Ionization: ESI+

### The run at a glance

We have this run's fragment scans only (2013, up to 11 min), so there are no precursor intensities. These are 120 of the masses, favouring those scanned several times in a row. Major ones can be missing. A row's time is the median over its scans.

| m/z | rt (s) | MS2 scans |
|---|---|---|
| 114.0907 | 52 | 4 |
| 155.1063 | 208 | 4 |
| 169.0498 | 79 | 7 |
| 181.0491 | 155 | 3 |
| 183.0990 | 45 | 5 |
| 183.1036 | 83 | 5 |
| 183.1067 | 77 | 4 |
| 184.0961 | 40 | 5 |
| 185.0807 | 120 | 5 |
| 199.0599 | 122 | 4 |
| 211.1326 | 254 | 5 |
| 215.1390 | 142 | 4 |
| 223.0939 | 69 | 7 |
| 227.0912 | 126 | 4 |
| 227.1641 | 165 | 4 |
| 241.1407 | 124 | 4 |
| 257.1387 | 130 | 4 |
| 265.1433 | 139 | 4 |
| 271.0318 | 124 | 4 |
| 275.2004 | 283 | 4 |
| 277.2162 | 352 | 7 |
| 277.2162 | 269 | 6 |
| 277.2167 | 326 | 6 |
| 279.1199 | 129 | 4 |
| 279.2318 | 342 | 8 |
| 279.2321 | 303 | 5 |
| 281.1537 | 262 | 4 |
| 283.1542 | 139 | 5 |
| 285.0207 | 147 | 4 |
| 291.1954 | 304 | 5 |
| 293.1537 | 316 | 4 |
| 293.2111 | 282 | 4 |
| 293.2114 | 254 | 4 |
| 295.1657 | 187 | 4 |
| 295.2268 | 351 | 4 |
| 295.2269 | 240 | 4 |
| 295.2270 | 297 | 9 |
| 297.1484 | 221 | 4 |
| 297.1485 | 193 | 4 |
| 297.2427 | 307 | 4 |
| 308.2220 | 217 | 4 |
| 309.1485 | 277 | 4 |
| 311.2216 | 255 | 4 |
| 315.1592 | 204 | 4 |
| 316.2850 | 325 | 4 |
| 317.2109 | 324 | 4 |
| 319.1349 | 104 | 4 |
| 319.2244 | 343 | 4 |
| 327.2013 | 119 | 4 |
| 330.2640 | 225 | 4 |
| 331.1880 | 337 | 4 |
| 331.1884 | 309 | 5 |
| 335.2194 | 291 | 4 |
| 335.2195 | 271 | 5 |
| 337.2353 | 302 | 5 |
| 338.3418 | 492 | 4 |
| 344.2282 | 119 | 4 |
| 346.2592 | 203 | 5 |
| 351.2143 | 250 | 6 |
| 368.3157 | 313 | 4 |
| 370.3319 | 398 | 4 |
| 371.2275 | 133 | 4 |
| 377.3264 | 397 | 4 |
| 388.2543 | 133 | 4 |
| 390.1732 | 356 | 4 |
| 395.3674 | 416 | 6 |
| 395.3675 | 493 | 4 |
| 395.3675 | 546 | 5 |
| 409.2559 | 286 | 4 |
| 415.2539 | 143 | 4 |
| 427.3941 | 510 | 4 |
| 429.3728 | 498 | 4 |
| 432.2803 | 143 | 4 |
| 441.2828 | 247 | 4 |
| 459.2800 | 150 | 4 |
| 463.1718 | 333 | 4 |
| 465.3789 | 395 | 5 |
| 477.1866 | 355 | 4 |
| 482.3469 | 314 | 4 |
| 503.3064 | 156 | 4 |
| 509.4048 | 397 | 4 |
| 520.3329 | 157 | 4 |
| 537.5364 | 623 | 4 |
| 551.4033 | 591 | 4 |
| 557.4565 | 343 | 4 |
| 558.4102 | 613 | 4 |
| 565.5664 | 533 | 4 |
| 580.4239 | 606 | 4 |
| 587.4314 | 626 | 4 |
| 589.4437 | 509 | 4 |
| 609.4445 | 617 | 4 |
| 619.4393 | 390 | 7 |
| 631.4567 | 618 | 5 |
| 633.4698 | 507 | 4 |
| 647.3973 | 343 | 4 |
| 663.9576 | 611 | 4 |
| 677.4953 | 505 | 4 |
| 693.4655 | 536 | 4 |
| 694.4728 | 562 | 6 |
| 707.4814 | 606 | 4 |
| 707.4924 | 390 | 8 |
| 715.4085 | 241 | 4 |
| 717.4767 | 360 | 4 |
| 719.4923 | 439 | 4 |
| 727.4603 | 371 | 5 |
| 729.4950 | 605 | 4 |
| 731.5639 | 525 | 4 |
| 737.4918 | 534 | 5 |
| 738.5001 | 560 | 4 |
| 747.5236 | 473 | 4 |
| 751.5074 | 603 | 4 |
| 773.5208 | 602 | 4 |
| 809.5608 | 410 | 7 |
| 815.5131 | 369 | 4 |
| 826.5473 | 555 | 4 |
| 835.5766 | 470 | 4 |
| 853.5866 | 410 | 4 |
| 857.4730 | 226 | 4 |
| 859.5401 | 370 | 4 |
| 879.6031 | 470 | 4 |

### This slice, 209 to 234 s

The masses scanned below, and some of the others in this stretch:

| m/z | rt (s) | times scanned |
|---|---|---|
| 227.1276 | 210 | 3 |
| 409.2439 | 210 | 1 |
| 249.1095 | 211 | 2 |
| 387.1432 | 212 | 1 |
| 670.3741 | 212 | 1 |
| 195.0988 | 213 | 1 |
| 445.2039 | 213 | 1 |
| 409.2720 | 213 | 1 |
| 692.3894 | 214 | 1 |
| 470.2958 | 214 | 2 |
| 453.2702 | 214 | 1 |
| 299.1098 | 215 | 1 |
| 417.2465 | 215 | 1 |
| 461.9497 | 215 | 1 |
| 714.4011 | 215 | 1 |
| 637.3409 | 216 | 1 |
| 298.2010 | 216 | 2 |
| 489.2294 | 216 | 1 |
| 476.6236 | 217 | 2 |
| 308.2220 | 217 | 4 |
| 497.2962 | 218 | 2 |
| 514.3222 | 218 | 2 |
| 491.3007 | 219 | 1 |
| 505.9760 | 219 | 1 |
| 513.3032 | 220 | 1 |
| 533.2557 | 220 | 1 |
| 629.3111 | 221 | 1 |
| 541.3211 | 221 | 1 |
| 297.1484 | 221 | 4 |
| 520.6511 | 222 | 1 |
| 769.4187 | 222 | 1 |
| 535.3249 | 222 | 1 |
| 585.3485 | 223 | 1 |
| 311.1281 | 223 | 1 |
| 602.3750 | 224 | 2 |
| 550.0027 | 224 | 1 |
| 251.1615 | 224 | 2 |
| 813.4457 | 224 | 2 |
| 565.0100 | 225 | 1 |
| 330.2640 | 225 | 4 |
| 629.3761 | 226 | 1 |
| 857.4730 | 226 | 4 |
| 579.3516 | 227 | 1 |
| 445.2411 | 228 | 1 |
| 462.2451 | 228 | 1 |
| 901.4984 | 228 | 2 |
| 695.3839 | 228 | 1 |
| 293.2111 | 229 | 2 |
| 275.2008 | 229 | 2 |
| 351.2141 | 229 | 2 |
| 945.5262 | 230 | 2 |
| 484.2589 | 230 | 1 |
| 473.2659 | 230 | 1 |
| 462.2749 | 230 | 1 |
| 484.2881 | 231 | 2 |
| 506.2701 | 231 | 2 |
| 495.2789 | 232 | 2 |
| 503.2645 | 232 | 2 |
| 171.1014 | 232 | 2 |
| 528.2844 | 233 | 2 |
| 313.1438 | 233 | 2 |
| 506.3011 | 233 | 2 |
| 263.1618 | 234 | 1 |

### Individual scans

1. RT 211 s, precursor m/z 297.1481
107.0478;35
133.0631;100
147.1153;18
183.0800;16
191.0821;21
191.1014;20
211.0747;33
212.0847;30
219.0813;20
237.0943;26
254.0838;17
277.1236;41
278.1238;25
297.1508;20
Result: Ion formula probably C19H21O3+.

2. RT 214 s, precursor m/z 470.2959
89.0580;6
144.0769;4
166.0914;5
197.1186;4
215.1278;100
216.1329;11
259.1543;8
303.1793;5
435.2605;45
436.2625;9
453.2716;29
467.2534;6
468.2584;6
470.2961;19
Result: C21H44NO10+; most likely C21H40O10 as [M+NH4]+. No structure assigned. A better scan would help confirm this.
Annotated peaks: 470.2961 C21H44NO10+ precursor | 215.1278 C11H19O4+
Structure candidates for C21H40O10 [M+NH4]+, most likely first: 0.19 O=C(O)CCCCCCCC(=O)OCCOCCOCCOCCOCCOCCO (in silico) | 0.81 other

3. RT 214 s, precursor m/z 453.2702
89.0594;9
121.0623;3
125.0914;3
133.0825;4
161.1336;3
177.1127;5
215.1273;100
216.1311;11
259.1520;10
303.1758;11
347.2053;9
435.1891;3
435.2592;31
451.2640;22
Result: Appears at about the same time as scan 2, and together they fit one molecule, C21H40O10, as [M+NH4]+ there and [M+H]+ here. So this ion is probably C21H41O10+.
Annotated peaks: 347.2053 C17H31O7+ loss of C4H10O3 | 259.1520 C13H23O5+ loss of C8H18O5 | 215.1273 C11H19O4+ | 89.0594 C4H9O2+
Structure candidates for C21H40O10 [M+H]+, most likely first: 0.15 O=C(O)CCCCCCCC(=O)OCCOCCOCCOCCOCCOCCO (in silico) | 0.85 other

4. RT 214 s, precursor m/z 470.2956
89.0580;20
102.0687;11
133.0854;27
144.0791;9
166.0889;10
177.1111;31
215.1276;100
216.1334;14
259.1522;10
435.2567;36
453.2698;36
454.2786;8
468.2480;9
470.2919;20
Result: C21H44NO10+; most likely C21H40O10 as [M+NH4]+. No structure assigned. A better scan would help confirm this.
Annotated peaks: 470.2919 C21H44NO10+ precursor | 435.2567 C21H39O9+ loss of H2O + NH3 | 215.1276 C11H19O4+ | 177.1111 C8H17O4+ | 133.0854 C6H13O3+
Structure candidates for C21H40O10 [M+NH4]+, most likely first: 0.14 O=C(O)CCCCCCCC(=O)OCCOCCOCCOCCOCCOCCO (in silico) | 0.86 other

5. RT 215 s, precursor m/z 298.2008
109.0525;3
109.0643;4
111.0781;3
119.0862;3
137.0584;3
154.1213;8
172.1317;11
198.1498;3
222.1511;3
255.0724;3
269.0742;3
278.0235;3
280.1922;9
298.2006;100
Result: C16H28NO4+; most likely C16H27NO4 as [M+H]+. No structure assigned.

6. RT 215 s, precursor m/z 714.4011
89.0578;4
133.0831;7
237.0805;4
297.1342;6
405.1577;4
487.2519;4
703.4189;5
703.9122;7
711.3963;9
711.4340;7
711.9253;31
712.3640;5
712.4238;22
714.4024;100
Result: Ion formula probably C34H61NNaO13+. This ion alone may not settle the call.

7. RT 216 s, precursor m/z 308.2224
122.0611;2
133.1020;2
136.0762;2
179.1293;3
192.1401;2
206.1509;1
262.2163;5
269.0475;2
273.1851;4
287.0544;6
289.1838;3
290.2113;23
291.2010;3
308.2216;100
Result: C18H30NO3+; most likely C18H29NO3 as [M+H]+. No structure assigned.
Annotated peaks: 308.2216 C18H30NO3+ precursor | 290.2113 C18H28NO2+ loss of H2O | 262.2163 C17H28NO+ loss of CH2O2 | 179.1293 C11H17NO+•
Structure candidates for C18H29NO3 [M+H]+, most likely first: 0.38 O=C(O)CC1(CN2CC3(CCCCC3)CC2=O)CCCCC1 | 0.05 1-hydroxy-12-(5-hydroxy-6-methylpyridin-2-yl)dodecan-6-one, Cc1nc(CCCCCCC(=O)CCCCCO)ccc1O | 0.03 O=C(CC1(C(=O)O)CCC1)N1CCCC1CC1CCCCC1 | 0.54 other

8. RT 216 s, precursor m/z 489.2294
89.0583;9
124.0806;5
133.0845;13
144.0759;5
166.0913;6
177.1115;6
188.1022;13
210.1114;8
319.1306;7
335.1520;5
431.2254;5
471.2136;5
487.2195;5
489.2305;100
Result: Low-mass fragments fit 144.0759 C5H10N3O2+.

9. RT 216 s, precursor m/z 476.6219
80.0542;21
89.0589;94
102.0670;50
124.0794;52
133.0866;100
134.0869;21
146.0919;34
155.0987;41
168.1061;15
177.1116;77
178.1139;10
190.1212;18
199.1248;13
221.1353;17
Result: Low-mass fragments fit 146.0919 C5H12N3O2+, 89.0589 C4H9O2+.

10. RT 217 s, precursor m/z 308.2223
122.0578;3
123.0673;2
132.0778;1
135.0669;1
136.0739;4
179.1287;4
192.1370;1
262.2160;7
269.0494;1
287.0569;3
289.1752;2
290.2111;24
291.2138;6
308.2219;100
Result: C18H30NO3+; most likely C18H29NO3 as [M+H]+. No structure assigned. A better scan would help confirm this.
Annotated peaks: 308.2219 C18H30NO3+ precursor | 290.2111 C18H28NO2+ loss of H2O | 262.2160 C17H28NO+ loss of CH2O2 | 192.1370 C12H18NO+ loss of C6H12O2 | 179.1287 C11H17NO+•
Structure candidates for C18H29NO3 [M+H]+, most likely first: 0.16 O=C(O)CC1(CN2CC3(CCCCC3)CC2=O)CCCCC1 | 0.84 other

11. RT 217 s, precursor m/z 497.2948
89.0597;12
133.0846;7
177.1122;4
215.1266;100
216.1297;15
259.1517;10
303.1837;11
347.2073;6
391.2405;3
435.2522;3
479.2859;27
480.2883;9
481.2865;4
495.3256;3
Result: C23H45O11+; most likely C23H44O11 as [M+H]+. No structure assigned. A better scan would help confirm this.
Annotated peaks: 215.1266 C11H19O4+ | 177.1122 C8H17O4+ | 133.0846 C6H13O3+ | 89.0597 C4H9O2+
Structure candidates for C23H44O11 [M+H]+, most likely first: 0.06 O=C(CCCCCCCC(=O)OCCOCCOCCOCCO)OCCOCCOCCO (in silico) | 0.04 O=C(O)CCCCCCCC(=O)OCCOCCOCCOCCOCCOCCOCCO (in silico) | 0.90 other

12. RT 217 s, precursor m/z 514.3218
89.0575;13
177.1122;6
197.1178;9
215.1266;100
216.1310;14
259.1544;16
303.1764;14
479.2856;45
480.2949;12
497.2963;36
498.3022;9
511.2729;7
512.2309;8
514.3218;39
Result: Comes out with scan 11, and together they fit one molecule, C23H44O11, as [M+H]+ there and [M+NH4]+ here. The ion is then C23H48NO11+.

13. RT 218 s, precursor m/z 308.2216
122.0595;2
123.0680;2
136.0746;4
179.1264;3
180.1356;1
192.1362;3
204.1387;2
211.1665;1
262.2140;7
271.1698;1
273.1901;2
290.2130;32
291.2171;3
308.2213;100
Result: Composition C18H30NO3+; not identified further. A better scan would help confirm this.

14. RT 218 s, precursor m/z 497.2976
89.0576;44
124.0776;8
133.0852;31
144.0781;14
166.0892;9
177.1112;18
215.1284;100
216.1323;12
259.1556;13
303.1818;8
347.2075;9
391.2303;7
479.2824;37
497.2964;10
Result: Ion formula probably C23H45O11+. A better scan would help confirm this.

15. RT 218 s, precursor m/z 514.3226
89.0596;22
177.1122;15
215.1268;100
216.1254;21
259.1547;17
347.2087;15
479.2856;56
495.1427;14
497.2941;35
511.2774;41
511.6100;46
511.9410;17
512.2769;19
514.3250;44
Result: Comes out with scan 11, and together they fit one molecule, C23H44O11, as [M+H]+ there and [M+NH4]+ here. Without that clue: Mass differences fit NH3 to 497.2941. Low-mass fragments fit 89.0596 C4H9O2+.

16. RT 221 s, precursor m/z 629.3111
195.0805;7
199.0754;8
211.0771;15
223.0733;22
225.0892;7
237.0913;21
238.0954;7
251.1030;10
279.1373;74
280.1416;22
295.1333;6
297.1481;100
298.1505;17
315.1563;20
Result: Composition C38H45O8+; not identified further.
Annotated peaks: 297.1481 C19H21O3+ | 279.1373 C19H19O2+ | 225.0892 C15H13O2+ | 199.0754 C13H11O2+ | 195.0805 C14H11O+

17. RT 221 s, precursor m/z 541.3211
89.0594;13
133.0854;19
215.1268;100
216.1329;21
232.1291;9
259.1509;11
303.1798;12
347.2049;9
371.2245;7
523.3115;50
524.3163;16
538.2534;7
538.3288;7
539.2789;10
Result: C25H49O12+; most likely C25H48O12 as [M+H]+. No structure assigned.
Annotated peaks: 371.2245 C16H35O9+ loss of C9H14O3 | 347.2049 C17H31O7+ loss of C8H18O5 | 303.1798 C15H27O6+ | 215.1268 C11H19O4+ | 133.0854 C6H13O3+ | 89.0594 C4H9O2+
Structure candidates for C25H48O12 [M+H]+, most likely first: 0.19 O=C(O)CCCCCCCC(=O)OCCOCCOCCOCCOCCOCCOCCOCCO (in silico) | 0.81 other

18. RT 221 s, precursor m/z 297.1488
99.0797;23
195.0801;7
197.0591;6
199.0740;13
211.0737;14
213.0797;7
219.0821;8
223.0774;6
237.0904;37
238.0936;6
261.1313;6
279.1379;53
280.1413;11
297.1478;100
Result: C19H21O3+; most likely C19H20O3 as [M+H]+. No structure assigned.
Annotated peaks: 297.1478 C19H21O3+ precursor | 279.1379 C19H19O2+ loss of H2O | 237.0904 C16H13O2+ loss of C3H8O | 211.0737 C14H11O2+ loss of C5H10O | 199.0740 C13H11O2+ loss of C6H10O | 197.0591 C13H9O2+ loss of C6H12O | 195.0801 C14H11O+ loss of C5H10O2 | 99.0797 C6H11O+ loss of C13H10O2

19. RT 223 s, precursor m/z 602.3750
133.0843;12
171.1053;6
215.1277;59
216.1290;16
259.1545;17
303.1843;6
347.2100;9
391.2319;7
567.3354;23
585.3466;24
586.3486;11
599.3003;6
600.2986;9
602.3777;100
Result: Mass differences fit NH3 to 585.3466, H2O + NH3 to 567.3354.

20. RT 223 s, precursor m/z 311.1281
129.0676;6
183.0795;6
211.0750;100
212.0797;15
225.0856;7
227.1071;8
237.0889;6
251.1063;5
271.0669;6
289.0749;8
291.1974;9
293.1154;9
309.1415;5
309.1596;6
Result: Ion formula probably C19H19O4+. A better scan would help confirm this.
Annotated peaks: 293.1154 C19H17O3+ loss of H2O | 251.1063 C17H15O2+ loss of C2H4O2 | 211.0750 C14H11O2+ loss of C5H8O2 | 183.0795 C13H11O+ loss of C6H8O3

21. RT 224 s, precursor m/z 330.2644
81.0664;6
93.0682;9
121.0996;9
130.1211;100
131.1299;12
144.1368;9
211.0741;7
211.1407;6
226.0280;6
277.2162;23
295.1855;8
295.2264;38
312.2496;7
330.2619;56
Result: Ion formula probably C18H36NO4+.
Annotated peaks: 330.2619 C18H36NO4+ precursor | 295.2264 C18H31O3+ loss of H2O + NH3 | 144.1368 C8H18NO+ loss of C10H18O3 | 130.1211 C7H16NO+ | 121.0996 C9H13+

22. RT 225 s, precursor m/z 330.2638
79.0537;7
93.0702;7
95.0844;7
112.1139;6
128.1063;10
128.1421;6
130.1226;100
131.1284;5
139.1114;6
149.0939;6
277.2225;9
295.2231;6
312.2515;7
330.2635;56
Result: Composition C18H36NO4+; not identified further.
Annotated peaks: 330.2635 C18H36NO4+ precursor | 312.2515 C18H34NO3+ loss of H2O | 139.1114 C9H15O+ loss of C9H21NO3 | 130.1226 C7H16NO+ | 128.1421 C8H18N+ | 128.1063 C7H14NO+ | 95.0844 C7H11+ | 93.0702 C7H9+ | 79.0537 C6H7+

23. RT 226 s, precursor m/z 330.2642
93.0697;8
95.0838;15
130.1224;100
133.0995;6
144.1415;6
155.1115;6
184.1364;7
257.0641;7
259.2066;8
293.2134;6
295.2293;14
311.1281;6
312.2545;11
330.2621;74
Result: Composition C18H36NO4+; not identified further.
Annotated peaks: 330.2621 C18H36NO4+ precursor | 130.1224 C7H16NO+ | 93.0697 C7H9+

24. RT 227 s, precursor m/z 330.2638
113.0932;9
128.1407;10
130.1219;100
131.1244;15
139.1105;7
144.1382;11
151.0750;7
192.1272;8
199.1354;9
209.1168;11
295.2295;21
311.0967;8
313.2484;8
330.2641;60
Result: C18H36NO4+; most likely C18H35NO4 as [M+H]+. No structure assigned.
Annotated peaks: 330.2641 C18H36NO4+ precursor | 151.0750 C9H11O2+ | 144.1382 C8H18NO+ loss of C10H18O3 | 139.1105 C9H15O+ loss of C9H21NO3 | 130.1219 C7H16NO+

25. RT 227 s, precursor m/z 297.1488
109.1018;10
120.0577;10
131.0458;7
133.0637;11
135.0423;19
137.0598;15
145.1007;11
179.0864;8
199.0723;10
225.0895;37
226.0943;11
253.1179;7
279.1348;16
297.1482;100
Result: Tentatively Cryptotanshinone, CC1COC2=C1C(=O)C(=O)c1c2ccc2c1CCCC2(C)C (C19H20O3, [M+H]+).

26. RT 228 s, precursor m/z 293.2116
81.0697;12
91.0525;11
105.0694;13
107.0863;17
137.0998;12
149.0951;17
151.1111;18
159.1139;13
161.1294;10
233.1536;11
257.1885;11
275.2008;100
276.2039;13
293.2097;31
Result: Composition C18H29O3+; not identified further.

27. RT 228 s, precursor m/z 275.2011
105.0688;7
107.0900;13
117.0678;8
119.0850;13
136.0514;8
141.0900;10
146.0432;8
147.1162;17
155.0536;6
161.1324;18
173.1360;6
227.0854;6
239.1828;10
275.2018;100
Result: Low-mass fragments fit 161.1324 C12H17+, 147.1162 C11H15+, 119.0850 C9H11+, 105.0688 C8H9+.

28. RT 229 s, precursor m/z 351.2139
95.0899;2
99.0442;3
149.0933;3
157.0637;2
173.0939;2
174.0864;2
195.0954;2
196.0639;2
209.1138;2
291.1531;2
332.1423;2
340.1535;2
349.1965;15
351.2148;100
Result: Low-mass fragments fit 174.0864 C6H12N3O3+, 99.0442 C5H7O2+.

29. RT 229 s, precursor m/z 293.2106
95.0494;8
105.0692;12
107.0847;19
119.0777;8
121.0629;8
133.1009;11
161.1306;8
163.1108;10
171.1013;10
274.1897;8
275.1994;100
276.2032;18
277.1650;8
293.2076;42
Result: Composition C18H29O3+; not identified further.
Annotated peaks: 293.2076 C18H29O3+ precursor | 275.1994 C18H27O2+ loss of H2O | 171.1013 C9H15O3+ loss of C9H14 | 163.1108 C11H15O+ loss of C7H14O2 | 133.1009 C10H13+ loss of C8H16O3 | 107.0847 C8H11+ loss of C10H18O3 | 105.0692 C8H9+ loss of C10H20O3 | 95.0494 C6H7O+ loss of C12H22O2

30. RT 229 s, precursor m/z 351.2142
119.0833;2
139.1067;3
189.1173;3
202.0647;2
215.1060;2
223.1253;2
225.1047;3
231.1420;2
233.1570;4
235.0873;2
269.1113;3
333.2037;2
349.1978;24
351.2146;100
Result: Ion formula probably C18H32NaO5+.

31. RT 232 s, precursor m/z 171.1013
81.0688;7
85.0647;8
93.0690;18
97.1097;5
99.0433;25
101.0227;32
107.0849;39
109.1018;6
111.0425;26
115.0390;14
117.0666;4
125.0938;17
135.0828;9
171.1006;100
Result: C9H15O3+; most likely C9H14O3 as [M+H]+. No structure assigned.
Annotated peaks: 171.1006 C9H15O3+ precursor | 115.0390 C5H7O3+ loss of C4H8 | 107.0849 C8H11+ loss of CH2O2 + H2O | 101.0227 C4H5O3+ loss of C5H10 | 99.0433 C5H7O2+ loss of C4H8O | 93.0690 C7H9+ loss of C2H6O3 | 85.0647 C5H9O+ loss of C4H6O2 | 81.0688 C6H9+ loss of C3H6O3

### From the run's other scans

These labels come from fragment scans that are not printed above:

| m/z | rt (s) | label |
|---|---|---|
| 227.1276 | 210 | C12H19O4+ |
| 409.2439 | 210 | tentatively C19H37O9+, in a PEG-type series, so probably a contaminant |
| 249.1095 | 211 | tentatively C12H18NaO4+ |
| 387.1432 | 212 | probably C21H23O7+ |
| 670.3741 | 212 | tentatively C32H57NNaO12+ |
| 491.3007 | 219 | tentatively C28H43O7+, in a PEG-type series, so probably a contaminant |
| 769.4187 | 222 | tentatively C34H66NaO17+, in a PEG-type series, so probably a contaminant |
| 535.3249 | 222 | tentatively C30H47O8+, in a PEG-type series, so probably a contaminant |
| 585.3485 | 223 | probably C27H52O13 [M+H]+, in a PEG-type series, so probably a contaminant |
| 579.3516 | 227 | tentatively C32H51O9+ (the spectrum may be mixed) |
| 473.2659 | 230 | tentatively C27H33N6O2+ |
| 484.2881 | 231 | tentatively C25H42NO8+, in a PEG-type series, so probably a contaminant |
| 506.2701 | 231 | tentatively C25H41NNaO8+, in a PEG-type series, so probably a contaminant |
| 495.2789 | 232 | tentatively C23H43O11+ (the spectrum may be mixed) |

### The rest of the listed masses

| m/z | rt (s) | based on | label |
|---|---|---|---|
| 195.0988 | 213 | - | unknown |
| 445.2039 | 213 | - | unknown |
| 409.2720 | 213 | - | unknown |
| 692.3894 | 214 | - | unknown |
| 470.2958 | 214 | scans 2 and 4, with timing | probably [M+NH4]+ of the molecule that gives 453.2702 (C21H40O10), in a PEG-type series, so probably a contaminant |
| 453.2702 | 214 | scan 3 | probably C21H40O10 [M+H]+, in a PEG-type series, so probably a contaminant |
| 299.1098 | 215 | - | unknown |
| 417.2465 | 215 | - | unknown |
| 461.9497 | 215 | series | likely an ethoxylated polymer, one of a series with steps of C2H4O |
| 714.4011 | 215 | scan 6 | tentatively C34H61NNaO13+ |
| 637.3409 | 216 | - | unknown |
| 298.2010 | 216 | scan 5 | probably C16H27NO4 [M+H]+ |
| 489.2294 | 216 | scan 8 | unknown |
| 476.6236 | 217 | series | likely an ethoxylated polymer, one of a series with steps of C2H4O |
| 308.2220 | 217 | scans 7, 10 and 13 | probably C18H29NO3 [M+H]+ |
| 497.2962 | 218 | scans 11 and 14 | probably C23H44O11 [M+H]+, in a PEG-type series, so probably a contaminant |
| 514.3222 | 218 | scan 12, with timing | probably [M+NH4]+ of the molecule that gives 497.2962 (C23H44O11), in a PEG-type series, so probably a contaminant |
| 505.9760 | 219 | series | likely an ethoxylated polymer, one of a series with steps of C2H4O |
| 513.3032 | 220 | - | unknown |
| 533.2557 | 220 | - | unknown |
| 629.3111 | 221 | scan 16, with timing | C38H45O8+, though it may just be [M+2Na-H]+ of the molecule that gives 585.3485 (C27H52O13) |
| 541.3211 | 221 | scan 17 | probably C25H48O12 [M+H]+, in a PEG-type series, so probably a contaminant |
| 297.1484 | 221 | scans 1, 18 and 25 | tentatively Cryptotanshinone, C19H20O3 [M+H]+ |
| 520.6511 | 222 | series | likely an ethoxylated polymer, one of a series with steps of C2H4O |
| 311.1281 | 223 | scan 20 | tentatively C19H19O4+ |
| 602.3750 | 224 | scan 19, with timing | probably [M+NH4]+ of the molecule that gives 585.3485 (C27H52O13), in a PEG-type series, so probably a contaminant |
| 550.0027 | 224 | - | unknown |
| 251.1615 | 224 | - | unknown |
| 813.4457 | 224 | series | likely an ethoxylated polymer, one of a series with steps of C2H4O |
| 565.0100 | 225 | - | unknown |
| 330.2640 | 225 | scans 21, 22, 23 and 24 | probably C18H35NO4 [M+H]+ |
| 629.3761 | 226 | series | likely an ethoxylated polymer, one of a series with steps of C2H4O |
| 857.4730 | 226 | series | likely an ethoxylated polymer, one of a series with steps of C2H4O |
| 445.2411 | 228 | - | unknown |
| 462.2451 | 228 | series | likely an ethoxylated polymer, one of a series with steps of C2H4O |
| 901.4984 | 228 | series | likely an ethoxylated polymer, one of a series with steps of C2H4O |
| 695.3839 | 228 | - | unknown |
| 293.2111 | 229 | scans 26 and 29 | probably C18H29O3+ |
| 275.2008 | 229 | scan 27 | unknown |
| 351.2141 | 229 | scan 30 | tentatively C18H32NaO5+ |
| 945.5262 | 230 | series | likely an ethoxylated polymer, one of a series with steps of C2H4O |
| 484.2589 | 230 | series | likely an ethoxylated polymer, one of a series with steps of C2H4O |
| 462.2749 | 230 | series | likely an ethoxylated polymer, one of a series with steps of C2H4O |
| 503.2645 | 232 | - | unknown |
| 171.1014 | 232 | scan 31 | probably C9H14O3 [M+H]+ |
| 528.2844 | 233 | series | likely an ethoxylated polymer, one of a series with steps of C2H4O |
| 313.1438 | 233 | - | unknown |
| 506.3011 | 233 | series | likely an ethoxylated polymer, one of a series with steps of C2H4O |
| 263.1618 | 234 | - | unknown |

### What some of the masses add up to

- At 214 s, 2 masses probably come from one molecule, C21H40O10, in a PEG-type series, so probably a contaminant: 453.2702 [M+H]+ and 470.2958 [M+NH4]+.
- At 218 s, 2 masses probably come from one molecule, C23H44O11, in a PEG-type series, so probably a contaminant: 497.2962 [M+H]+ and 514.3222 [M+NH4]+.
- At 223 s, 2 masses probably come from one molecule, C27H52O13, in a PEG-type series, so probably a contaminant: 585.3485 [M+H]+ and 602.3750 [M+NH4]+.